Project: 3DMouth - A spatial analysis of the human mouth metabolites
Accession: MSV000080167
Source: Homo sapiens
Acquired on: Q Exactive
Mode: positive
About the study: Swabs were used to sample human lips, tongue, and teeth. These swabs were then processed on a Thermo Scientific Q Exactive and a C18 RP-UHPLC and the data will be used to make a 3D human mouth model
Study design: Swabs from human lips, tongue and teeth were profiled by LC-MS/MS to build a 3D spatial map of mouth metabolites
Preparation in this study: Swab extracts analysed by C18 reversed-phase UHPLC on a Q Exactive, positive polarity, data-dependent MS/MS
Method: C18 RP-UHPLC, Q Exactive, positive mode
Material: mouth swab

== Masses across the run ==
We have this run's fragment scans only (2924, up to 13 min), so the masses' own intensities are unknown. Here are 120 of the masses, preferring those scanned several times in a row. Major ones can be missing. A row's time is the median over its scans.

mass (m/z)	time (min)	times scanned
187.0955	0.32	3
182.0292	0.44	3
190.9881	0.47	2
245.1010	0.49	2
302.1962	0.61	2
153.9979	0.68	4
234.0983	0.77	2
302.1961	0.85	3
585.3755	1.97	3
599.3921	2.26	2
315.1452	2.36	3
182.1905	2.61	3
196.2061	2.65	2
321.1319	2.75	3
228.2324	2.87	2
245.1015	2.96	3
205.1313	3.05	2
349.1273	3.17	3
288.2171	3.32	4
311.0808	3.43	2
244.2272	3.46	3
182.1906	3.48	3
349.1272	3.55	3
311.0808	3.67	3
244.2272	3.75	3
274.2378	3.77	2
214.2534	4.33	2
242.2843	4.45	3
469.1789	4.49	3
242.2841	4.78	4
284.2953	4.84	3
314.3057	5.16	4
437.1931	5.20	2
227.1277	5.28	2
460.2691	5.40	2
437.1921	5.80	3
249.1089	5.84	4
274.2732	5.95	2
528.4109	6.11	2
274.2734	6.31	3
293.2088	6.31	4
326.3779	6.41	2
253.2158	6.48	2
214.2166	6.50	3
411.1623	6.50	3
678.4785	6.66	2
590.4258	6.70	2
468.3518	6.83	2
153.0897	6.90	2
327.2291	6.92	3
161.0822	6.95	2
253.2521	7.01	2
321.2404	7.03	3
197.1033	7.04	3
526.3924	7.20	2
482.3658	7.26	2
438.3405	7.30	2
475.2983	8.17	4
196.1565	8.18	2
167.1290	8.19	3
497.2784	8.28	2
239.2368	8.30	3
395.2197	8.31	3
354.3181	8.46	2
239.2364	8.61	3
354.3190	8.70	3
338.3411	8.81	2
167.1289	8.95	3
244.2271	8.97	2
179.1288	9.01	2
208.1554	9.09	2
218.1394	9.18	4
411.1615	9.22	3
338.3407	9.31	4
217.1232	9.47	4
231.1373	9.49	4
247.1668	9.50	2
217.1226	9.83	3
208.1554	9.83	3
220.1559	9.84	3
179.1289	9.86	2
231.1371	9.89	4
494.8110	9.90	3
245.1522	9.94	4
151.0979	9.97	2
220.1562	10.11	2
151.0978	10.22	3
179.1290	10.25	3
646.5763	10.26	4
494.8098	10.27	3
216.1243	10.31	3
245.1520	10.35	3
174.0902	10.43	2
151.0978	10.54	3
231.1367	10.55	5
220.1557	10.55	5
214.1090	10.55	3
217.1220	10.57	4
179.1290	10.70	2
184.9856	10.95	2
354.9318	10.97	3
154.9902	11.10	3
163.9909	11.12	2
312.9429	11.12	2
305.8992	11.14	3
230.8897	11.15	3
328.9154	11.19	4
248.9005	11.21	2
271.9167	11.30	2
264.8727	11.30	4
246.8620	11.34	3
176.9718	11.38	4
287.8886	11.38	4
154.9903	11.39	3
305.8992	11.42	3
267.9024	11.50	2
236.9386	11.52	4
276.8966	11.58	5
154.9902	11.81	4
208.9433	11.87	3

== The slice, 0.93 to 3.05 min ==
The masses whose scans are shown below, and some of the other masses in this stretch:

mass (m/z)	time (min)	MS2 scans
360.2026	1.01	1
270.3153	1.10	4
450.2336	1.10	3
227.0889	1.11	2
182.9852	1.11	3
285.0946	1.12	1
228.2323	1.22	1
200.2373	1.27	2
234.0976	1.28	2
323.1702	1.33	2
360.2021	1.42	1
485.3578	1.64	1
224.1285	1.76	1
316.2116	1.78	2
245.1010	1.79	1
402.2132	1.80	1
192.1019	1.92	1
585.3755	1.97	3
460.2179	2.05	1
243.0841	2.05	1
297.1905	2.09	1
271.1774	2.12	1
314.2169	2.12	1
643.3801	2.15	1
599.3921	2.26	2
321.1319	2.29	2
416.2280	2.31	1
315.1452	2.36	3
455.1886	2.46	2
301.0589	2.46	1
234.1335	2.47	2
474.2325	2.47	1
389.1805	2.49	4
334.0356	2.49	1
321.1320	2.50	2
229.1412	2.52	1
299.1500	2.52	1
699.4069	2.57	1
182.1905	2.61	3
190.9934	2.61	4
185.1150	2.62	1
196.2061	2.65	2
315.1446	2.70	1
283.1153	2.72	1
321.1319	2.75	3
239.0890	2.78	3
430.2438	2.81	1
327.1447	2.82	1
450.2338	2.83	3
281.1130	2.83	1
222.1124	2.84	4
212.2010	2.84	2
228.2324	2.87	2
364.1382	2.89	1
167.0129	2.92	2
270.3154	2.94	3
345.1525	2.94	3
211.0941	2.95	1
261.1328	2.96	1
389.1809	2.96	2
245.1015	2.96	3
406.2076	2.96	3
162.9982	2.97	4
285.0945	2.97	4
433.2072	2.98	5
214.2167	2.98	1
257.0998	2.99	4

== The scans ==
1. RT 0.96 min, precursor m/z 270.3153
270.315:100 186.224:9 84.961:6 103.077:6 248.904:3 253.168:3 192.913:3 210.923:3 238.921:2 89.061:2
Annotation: Ion formula probably C18H40N+.

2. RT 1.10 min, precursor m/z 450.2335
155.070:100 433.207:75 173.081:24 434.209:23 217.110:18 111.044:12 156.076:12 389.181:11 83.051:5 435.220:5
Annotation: Likely 1,4,7,14,17,20-hexaoxacyclohexacosane-8,13,21,26-tetrone, O=C1CCCCC(=O)OCCOCCOC(=O)CCCCC(=O)OCCOCCO1 (C20H32O10, [M+NH4]+). Estimated probability 0.74.
Chance of each structure for C20H32O10 [M+NH4]+:
0.74 1,4,7,14,17,20-hexaoxacyclohexacosane-8,13,21,26-tetrone, O=C1CCCCC(=O)OCCOCCOC(=O)CCCCC(=O)OCCOCCO1
0.26 none of these
Peak formulas, by exact mass:
83.051 C5H7O+
111.044 C6H7O2+
155.070 C8H11O3+
173.081 C8H13O4+
217.110 C13H15NO2+•
389.181 C18H29O9+
433.207 C20H33O10+

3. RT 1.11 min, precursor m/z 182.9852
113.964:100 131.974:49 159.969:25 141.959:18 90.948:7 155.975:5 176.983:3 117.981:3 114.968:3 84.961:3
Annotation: Likely inorganic or metal-containing ion. Estimated probability 0.80.

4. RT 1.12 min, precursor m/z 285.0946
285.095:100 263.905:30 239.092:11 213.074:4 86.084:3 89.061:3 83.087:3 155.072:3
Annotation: Ion formula probably C11H18NaO7+. This ion alone may not settle the call.

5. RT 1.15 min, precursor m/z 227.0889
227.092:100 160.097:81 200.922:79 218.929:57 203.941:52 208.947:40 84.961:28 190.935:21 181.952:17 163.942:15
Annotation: Likely inorganic or metal-containing ion. Estimated probability 0.80.

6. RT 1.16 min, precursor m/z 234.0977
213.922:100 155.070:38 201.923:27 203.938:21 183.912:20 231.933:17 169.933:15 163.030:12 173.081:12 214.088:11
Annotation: Ion formula probably C9H16NO6+. A better scan would help confirm this. Much of the strong signal is not assigned to this ion.

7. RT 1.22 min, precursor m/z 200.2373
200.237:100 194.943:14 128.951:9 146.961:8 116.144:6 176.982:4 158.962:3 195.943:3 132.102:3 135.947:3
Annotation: Likely inorganic or metal-containing ion. Estimated probability 0.80.

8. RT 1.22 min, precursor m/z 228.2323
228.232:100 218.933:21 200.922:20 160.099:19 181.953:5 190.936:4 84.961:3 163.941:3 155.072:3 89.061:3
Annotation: Likely inorganic or metal-containing ion. Estimated probability 0.80.

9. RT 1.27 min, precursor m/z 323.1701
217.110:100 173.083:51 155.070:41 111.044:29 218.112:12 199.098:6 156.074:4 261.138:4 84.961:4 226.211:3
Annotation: The ion is C14H27O8+. Much of the strong signal is not assigned to this ion.

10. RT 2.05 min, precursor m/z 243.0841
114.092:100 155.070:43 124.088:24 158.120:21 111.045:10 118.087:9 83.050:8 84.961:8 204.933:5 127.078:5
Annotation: Low-mass fragments fit 83.050 C5H7O+.

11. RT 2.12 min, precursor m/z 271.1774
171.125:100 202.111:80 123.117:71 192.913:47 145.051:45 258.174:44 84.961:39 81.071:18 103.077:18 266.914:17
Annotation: Low-mass fragments fit 81.071 C6H9+. Candidate ion formulas, none certain: C12H23N4O3+ 0.22.

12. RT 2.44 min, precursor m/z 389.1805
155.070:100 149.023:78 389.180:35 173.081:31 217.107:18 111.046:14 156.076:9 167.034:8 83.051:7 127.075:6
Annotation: Tentatively 1,4,7,14,17-pentaoxacyclotricosane-8,13,18,23-tetrone, O=C1CCCCC(=O)OCCOC(=O)CCCCC(=O)OCCOCCO1 (C18H28O9, [M+H]+). Estimated probability 0.65.
Chance of each structure for C18H28O9 [M+H]+:
0.65 1,4,7,14,17-pentaoxacyclotricosane-8,13,18,23-tetrone, O=C1CCCCC(=O)OCCOC(=O)CCCCC(=O)OCCOCCO1
0.35 none of these
Peak formulas, by exact mass:
83.051 C5H7O+
111.046 C6H7O2+
127.075 C7H11O2+
149.023 C8H5O3+
155.070 C8H11O3+
167.034 C8H7O4+
173.081 C8H13O4+
217.107 C10H17O5+
389.180 C18H29O9+ precursor

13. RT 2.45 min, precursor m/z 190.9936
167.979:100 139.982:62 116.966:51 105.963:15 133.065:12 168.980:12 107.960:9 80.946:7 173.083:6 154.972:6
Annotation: Likely inorganic or metal-containing ion. Estimated probability 0.80.

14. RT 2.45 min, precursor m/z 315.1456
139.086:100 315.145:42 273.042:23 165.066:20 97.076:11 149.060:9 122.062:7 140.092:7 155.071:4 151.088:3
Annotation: Low-mass fragments fit 122.062 C7H8NO+, 97.076 C5H9N2+. Candidate ion formulas, none certain: C16H19N4O3+ 0.48.

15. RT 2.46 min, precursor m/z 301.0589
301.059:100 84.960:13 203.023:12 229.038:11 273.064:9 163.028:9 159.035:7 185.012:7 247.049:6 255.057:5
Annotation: Likely metal adduct ion. Estimated probability 0.79.

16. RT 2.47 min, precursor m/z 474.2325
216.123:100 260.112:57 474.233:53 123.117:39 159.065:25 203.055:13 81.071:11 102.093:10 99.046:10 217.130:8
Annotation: Ion formula probably C22H36NO10+. Estimated probability 0.70.
Peak formulas, by exact mass:
81.071 C6H9+
99.046 C5H7O2+
102.093 C5H12NO+
123.117 C9H15+
159.065 C7H11O4+
203.055 C8H11O6+
216.123 C10H18NO4+
260.112 C11H18NO6+
474.233 C22H36NO10+ precursor

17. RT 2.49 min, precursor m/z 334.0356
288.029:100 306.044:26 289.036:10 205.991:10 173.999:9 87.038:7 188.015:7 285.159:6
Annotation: Reads as iron adduct ion (FeC11H18O8+). A better scan would help confirm this. Estimated probability 0.73.

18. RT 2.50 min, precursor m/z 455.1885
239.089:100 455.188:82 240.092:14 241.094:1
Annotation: Ion formula probably C20H32NaO10+. This ion alone may not settle the call. Estimated probability 0.85.

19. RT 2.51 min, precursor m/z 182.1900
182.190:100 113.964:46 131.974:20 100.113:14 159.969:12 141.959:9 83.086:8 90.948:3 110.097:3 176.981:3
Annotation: The ion is C12H24N+.

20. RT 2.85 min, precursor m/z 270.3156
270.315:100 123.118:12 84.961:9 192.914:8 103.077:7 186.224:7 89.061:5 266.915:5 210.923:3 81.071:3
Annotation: Ion formula probably C18H40N+. A better scan would help confirm this.

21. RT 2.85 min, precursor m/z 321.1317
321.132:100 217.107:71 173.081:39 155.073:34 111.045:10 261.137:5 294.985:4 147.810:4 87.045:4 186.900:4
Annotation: Low-mass fragments fit 87.045 C4H7O2+.

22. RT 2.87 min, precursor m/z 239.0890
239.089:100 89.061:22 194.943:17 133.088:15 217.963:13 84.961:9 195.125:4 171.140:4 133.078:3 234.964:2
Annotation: The ion is C10H16NaO5+. This ion alone may not settle the call.

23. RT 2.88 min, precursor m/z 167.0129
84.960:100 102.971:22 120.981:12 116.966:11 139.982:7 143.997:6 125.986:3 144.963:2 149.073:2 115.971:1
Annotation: Likely inorganic or metal-containing ion. Estimated probability 0.80.

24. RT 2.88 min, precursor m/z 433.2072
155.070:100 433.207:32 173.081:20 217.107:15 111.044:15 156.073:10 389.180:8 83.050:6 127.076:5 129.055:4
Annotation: Tentatively 1,4,7,14,17,20-hexaoxacyclohexacosane-8,13,21,26-tetrone, O=C1CCCCC(=O)OCCOCCOC(=O)CCCCC(=O)OCCOCCO1 (C20H32O10, [M+H]+). Estimated probability 0.67.
Chance of each structure for C20H32O10 [M+H]+:
0.67 1,4,7,14,17,20-hexaoxacyclohexacosane-8,13,21,26-tetrone, O=C1CCCCC(=O)OCCOCCOC(=O)CCCCC(=O)OCCOCCO1
0.33 none of these
Peak formulas, by exact mass:
83.050 C5H7O+
111.044 C6H7O2+
127.076 C7H11O2+
129.055 C6H9O3+
155.070 C8H11O3+
173.081 C8H13O4+
217.107 C10H17O5+
389.180 C18H29O9+
433.207 C20H33O10+ precursor

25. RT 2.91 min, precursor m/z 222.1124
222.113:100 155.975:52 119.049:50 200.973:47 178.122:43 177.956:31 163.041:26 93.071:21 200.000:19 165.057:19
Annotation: The ion is C12H16NO3+.

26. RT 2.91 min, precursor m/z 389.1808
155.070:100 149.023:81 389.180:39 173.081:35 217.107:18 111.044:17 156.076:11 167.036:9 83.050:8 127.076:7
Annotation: Tentatively 1,4,7,14,17-pentaoxacyclotricosane-8,13,18,23-tetrone, O=C1CCCCC(=O)OCCOC(=O)CCCCC(=O)OCCOCCO1 (C18H28O9, [M+H]+). Estimated probability 0.65.
Chance of each structure for C18H28O9 [M+H]+:
0.65 1,4,7,14,17-pentaoxacyclotricosane-8,13,18,23-tetrone, O=C1CCCCC(=O)OCCOC(=O)CCCCC(=O)OCCOCCO1
0.35 none of these
Peak formulas, by exact mass:
83.050 C5H7O+
111.044 C6H7O2+
127.076 C7H11O2+
149.023 C8H5O3+
155.070 C8H11O3+
173.081 C8H13O4+
217.107 C10H17O5+
389.180 C18H29O9+ precursor

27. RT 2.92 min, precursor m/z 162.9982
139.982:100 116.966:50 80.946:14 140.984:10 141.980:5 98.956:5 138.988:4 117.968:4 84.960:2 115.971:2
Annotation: Likely inorganic or metal-containing ion. Estimated probability 0.80.

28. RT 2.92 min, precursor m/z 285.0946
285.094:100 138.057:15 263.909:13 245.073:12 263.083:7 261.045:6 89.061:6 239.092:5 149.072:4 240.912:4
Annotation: Ion formula probably C11H18NaO7+. This ion alone may not settle the call.

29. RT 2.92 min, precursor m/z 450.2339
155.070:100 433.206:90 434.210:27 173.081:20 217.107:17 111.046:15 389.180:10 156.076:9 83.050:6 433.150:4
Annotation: Likely 1,4,7,14,17,20-hexaoxacyclohexacosane-8,13,21,26-tetrone, O=C1CCCCC(=O)OCCOCCOC(=O)CCCCC(=O)OCCOCCO1 (C20H32O10, [M+NH4]+). Estimated probability 0.74.
Chance of each structure for C20H32O10 [M+NH4]+:
0.74 1,4,7,14,17,20-hexaoxacyclohexacosane-8,13,21,26-tetrone, O=C1CCCCC(=O)OCCOCCOC(=O)CCCCC(=O)OCCOCCO1
0.26 none of these
Peak formulas, by exact mass:
83.050 C5H7O+
111.046 C6H7O2+
155.070 C8H11O3+
173.081 C8H13O4+
217.107 C10H17O5+
389.180 C18H29O9+
433.206 C20H33O10+

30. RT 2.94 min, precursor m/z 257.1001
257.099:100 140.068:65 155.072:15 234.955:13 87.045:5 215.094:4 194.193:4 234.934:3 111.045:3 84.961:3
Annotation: The ion is C10H18NaO6+. This ion alone may not settle the call.

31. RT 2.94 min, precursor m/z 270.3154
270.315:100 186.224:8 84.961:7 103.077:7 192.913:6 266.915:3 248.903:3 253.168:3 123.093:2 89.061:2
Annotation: Ion formula probably C18H40N+.

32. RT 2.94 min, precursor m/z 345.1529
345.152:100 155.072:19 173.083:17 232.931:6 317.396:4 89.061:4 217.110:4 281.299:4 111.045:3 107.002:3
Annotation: Low-mass fragments fit 111.045 C6H7O2+, 89.061 C4H9O2+.

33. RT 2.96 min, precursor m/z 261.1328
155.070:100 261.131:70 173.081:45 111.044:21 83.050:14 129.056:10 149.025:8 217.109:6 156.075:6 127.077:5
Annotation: Reads as magnesium adduct ion (MgC12H19N3O2+). Estimated probability 0.65.

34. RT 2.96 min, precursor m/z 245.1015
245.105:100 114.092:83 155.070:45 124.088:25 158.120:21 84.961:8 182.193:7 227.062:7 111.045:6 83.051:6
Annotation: Low-mass fragments fit 111.045 C6H7O2+, 83.051 C5H7O+.

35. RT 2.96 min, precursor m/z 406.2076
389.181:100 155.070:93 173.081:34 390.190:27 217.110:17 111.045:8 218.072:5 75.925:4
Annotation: [M+NH4]+ of C18H28O9; a weak lead is 1,4,7,14,17-pentaoxacyclotricosane-8,13,18,23-tetrone, O=C1CCCCC(=O)OCCOC(=O)CCCCC(=O)OCCOCCO1 or something close to it. Estimated probability 0.53.
Chance of each structure for C18H28O9 [M+NH4]+:
0.38 1,4,7,14,17-pentaoxacyclotricosane-8,13,18,23-tetrone, O=C1CCCCC(=O)OCCOC(=O)CCCCC(=O)OCCOCCO1
0.62 none of these
Peak formulas, by exact mass:
111.045 C6H7O2+
155.070 C8H11O3+
173.081 C8H13O4+
217.110 C10H17O5+
389.181 C18H29O9+
390.190 C18H30O9+•

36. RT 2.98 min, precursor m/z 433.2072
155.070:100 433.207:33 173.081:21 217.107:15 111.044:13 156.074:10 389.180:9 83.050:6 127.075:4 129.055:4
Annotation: Tentatively 1,4,7,14,17,20-hexaoxacyclohexacosane-8,13,21,26-tetrone, O=C1CCCCC(=O)OCCOCCOC(=O)CCCCC(=O)OCCOCCO1 (C20H32O10, [M+H]+). Estimated probability 0.67.
Chance of each structure for C20H32O10 [M+H]+:
0.67 1,4,7,14,17,20-hexaoxacyclohexacosane-8,13,21,26-tetrone, O=C1CCCCC(=O)OCCOCCOC(=O)CCCCC(=O)OCCOCCO1
0.33 none of these
Peak formulas, by exact mass:
83.050 C5H7O+
111.044 C6H7O2+
127.075 C7H11O2+
155.070 C8H11O3+
173.081 C8H13O4+
217.107 C10H17O5+
389.180 C18H29O9+
433.207 C20H33O10+ precursor

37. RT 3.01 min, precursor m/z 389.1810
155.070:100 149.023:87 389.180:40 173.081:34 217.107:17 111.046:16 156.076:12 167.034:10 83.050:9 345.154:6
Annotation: Tentatively 1,4,7,14,17-pentaoxacyclotricosane-8,13,18,23-tetrone, O=C1CCCCC(=O)OCCOC(=O)CCCCC(=O)OCCOCCO1 (C18H28O9, [M+H]+). Estimated probability 0.65.
Chance of each structure for C18H28O9 [M+H]+:
0.65 1,4,7,14,17-pentaoxacyclotricosane-8,13,18,23-tetrone, O=C1CCCCC(=O)OCCOC(=O)CCCCC(=O)OCCOCCO1
0.35 none of these
Peak formulas, by exact mass:
83.050 C5H7O+
111.046 C6H7O2+
149.023 C8H5O3+
155.070 C8H11O3+
167.034 C8H7O4+
173.081 C8H13O4+
217.107 C10H17O5+
345.154 C16H25O8+
389.180 C18H29O9+ precursor

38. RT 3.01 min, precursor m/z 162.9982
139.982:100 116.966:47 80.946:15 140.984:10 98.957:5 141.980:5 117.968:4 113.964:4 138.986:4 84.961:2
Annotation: Likely inorganic or metal-containing ion. Estimated probability 0.80.

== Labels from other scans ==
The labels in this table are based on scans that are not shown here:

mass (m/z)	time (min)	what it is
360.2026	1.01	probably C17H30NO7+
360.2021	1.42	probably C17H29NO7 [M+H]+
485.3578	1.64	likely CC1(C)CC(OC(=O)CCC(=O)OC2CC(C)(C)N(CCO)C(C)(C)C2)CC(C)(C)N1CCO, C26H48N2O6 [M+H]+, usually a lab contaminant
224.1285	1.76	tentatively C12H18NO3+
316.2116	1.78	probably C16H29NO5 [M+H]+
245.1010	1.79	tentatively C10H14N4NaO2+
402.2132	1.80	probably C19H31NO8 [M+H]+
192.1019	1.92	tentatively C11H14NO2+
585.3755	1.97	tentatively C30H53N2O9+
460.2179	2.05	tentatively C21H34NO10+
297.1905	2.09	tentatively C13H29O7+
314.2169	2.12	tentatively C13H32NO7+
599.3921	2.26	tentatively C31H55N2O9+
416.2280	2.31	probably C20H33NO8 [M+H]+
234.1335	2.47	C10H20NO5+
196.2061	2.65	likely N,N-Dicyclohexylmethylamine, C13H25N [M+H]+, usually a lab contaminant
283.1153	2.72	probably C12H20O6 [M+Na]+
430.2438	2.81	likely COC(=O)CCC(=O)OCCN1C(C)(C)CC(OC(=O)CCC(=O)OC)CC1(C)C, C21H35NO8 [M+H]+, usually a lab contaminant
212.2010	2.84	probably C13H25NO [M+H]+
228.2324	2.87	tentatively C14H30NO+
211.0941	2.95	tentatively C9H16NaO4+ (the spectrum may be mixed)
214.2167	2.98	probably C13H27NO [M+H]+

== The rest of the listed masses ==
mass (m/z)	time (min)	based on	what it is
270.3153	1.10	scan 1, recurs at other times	tentatively C18H40N+ (perhaps background, or a peak's tail)
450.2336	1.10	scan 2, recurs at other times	likely 1,4,7,14,17,20-hexaoxacyclohexacosane-8,13,21,26-tetrone, C20H32O10 [M+NH4]+, usually a lab contaminant (perhaps background, or a peak's tail)
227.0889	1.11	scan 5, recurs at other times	probably an inorganic or metal-containing ion (perhaps background, or a peak's tail)
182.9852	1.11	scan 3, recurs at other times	probably an inorganic or metal-containing ion (perhaps background, or a peak's tail)
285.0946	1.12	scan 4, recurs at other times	tentatively C11H18NaO7+ (perhaps background, or a peak's tail)
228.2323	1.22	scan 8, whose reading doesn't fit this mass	unknown
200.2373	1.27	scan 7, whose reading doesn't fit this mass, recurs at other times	unknown (perhaps background, or a peak's tail)
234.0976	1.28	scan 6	tentatively C9H16NO6+ (the spectrum may be mixed)
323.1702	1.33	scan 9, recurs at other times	probably C14H27O8+ (the spectrum may be mixed) (perhaps background, or a peak's tail)
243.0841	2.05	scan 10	unknown
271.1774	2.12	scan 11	unknown
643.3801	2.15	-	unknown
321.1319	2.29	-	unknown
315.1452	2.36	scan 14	unknown
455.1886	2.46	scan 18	tentatively C20H32NaO10+
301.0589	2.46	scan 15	probably a metal adduct ion
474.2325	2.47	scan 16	tentatively C22H36NO10+
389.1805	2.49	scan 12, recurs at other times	tentatively 1,4,7,14,17-pentaoxacyclotricosane-8,13,18,23-tetrone, C18H28O9 [M+H]+, usually a lab contaminant (perhaps background, or a peak's tail)
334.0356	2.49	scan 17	probably an iron adduct ion
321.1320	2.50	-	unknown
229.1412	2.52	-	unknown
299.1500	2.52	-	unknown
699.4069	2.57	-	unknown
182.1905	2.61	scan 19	probably C12H24N+
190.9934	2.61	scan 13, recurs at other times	probably an inorganic or metal-containing ion (perhaps background, or a peak's tail)
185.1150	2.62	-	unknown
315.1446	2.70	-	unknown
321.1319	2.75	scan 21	unknown
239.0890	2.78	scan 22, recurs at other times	probably C10H16NaO5+ (perhaps background, or a peak's tail)
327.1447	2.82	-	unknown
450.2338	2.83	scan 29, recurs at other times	likely 1,4,7,14,17,20-hexaoxacyclohexacosane-8,13,21,26-tetrone, C20H32O10 [M+NH4]+, usually a lab contaminant (perhaps background, or a peak's tail)
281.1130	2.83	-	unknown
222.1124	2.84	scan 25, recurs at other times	probably C12H16NO3+ (perhaps background, or a peak's tail)
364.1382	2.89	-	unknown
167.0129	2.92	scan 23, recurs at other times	probably an inorganic or metal-containing ion (perhaps background, or a peak's tail)
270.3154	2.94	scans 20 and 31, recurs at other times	tentatively C18H40N+ (perhaps background, or a peak's tail)
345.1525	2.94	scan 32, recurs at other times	unknown (perhaps background, or a peak's tail)
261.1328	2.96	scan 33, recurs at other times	probably a magnesium adduct ion (perhaps background, or a peak's tail)
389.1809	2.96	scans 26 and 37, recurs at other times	tentatively 1,4,7,14,17-pentaoxacyclotricosane-8,13,18,23-tetrone, C18H28O9 [M+H]+, usually a lab contaminant (perhaps background, or a peak's tail)
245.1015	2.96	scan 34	unknown
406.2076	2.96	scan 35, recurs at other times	tentatively 1,4,7,14,17-pentaoxacyclotricosane-8,13,18,23-tetrone or an isomer, C18H28O9 [M+NH4]+, usually a lab contaminant (perhaps background, or a peak's tail)
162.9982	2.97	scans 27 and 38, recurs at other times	probably an inorganic or metal-containing ion (perhaps background, or a peak's tail)
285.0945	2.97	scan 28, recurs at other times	tentatively C11H18NaO7+ (perhaps background, or a peak's tail)
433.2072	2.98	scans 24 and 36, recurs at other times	tentatively 1,4,7,14,17,20-hexaoxacyclohexacosane-8,13,21,26-tetrone, C20H32O10 [M+H]+, usually a lab contaminant (perhaps background, or a peak's tail)
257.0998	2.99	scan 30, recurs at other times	probably C10H18NaO6+ (perhaps background, or a peak's tail)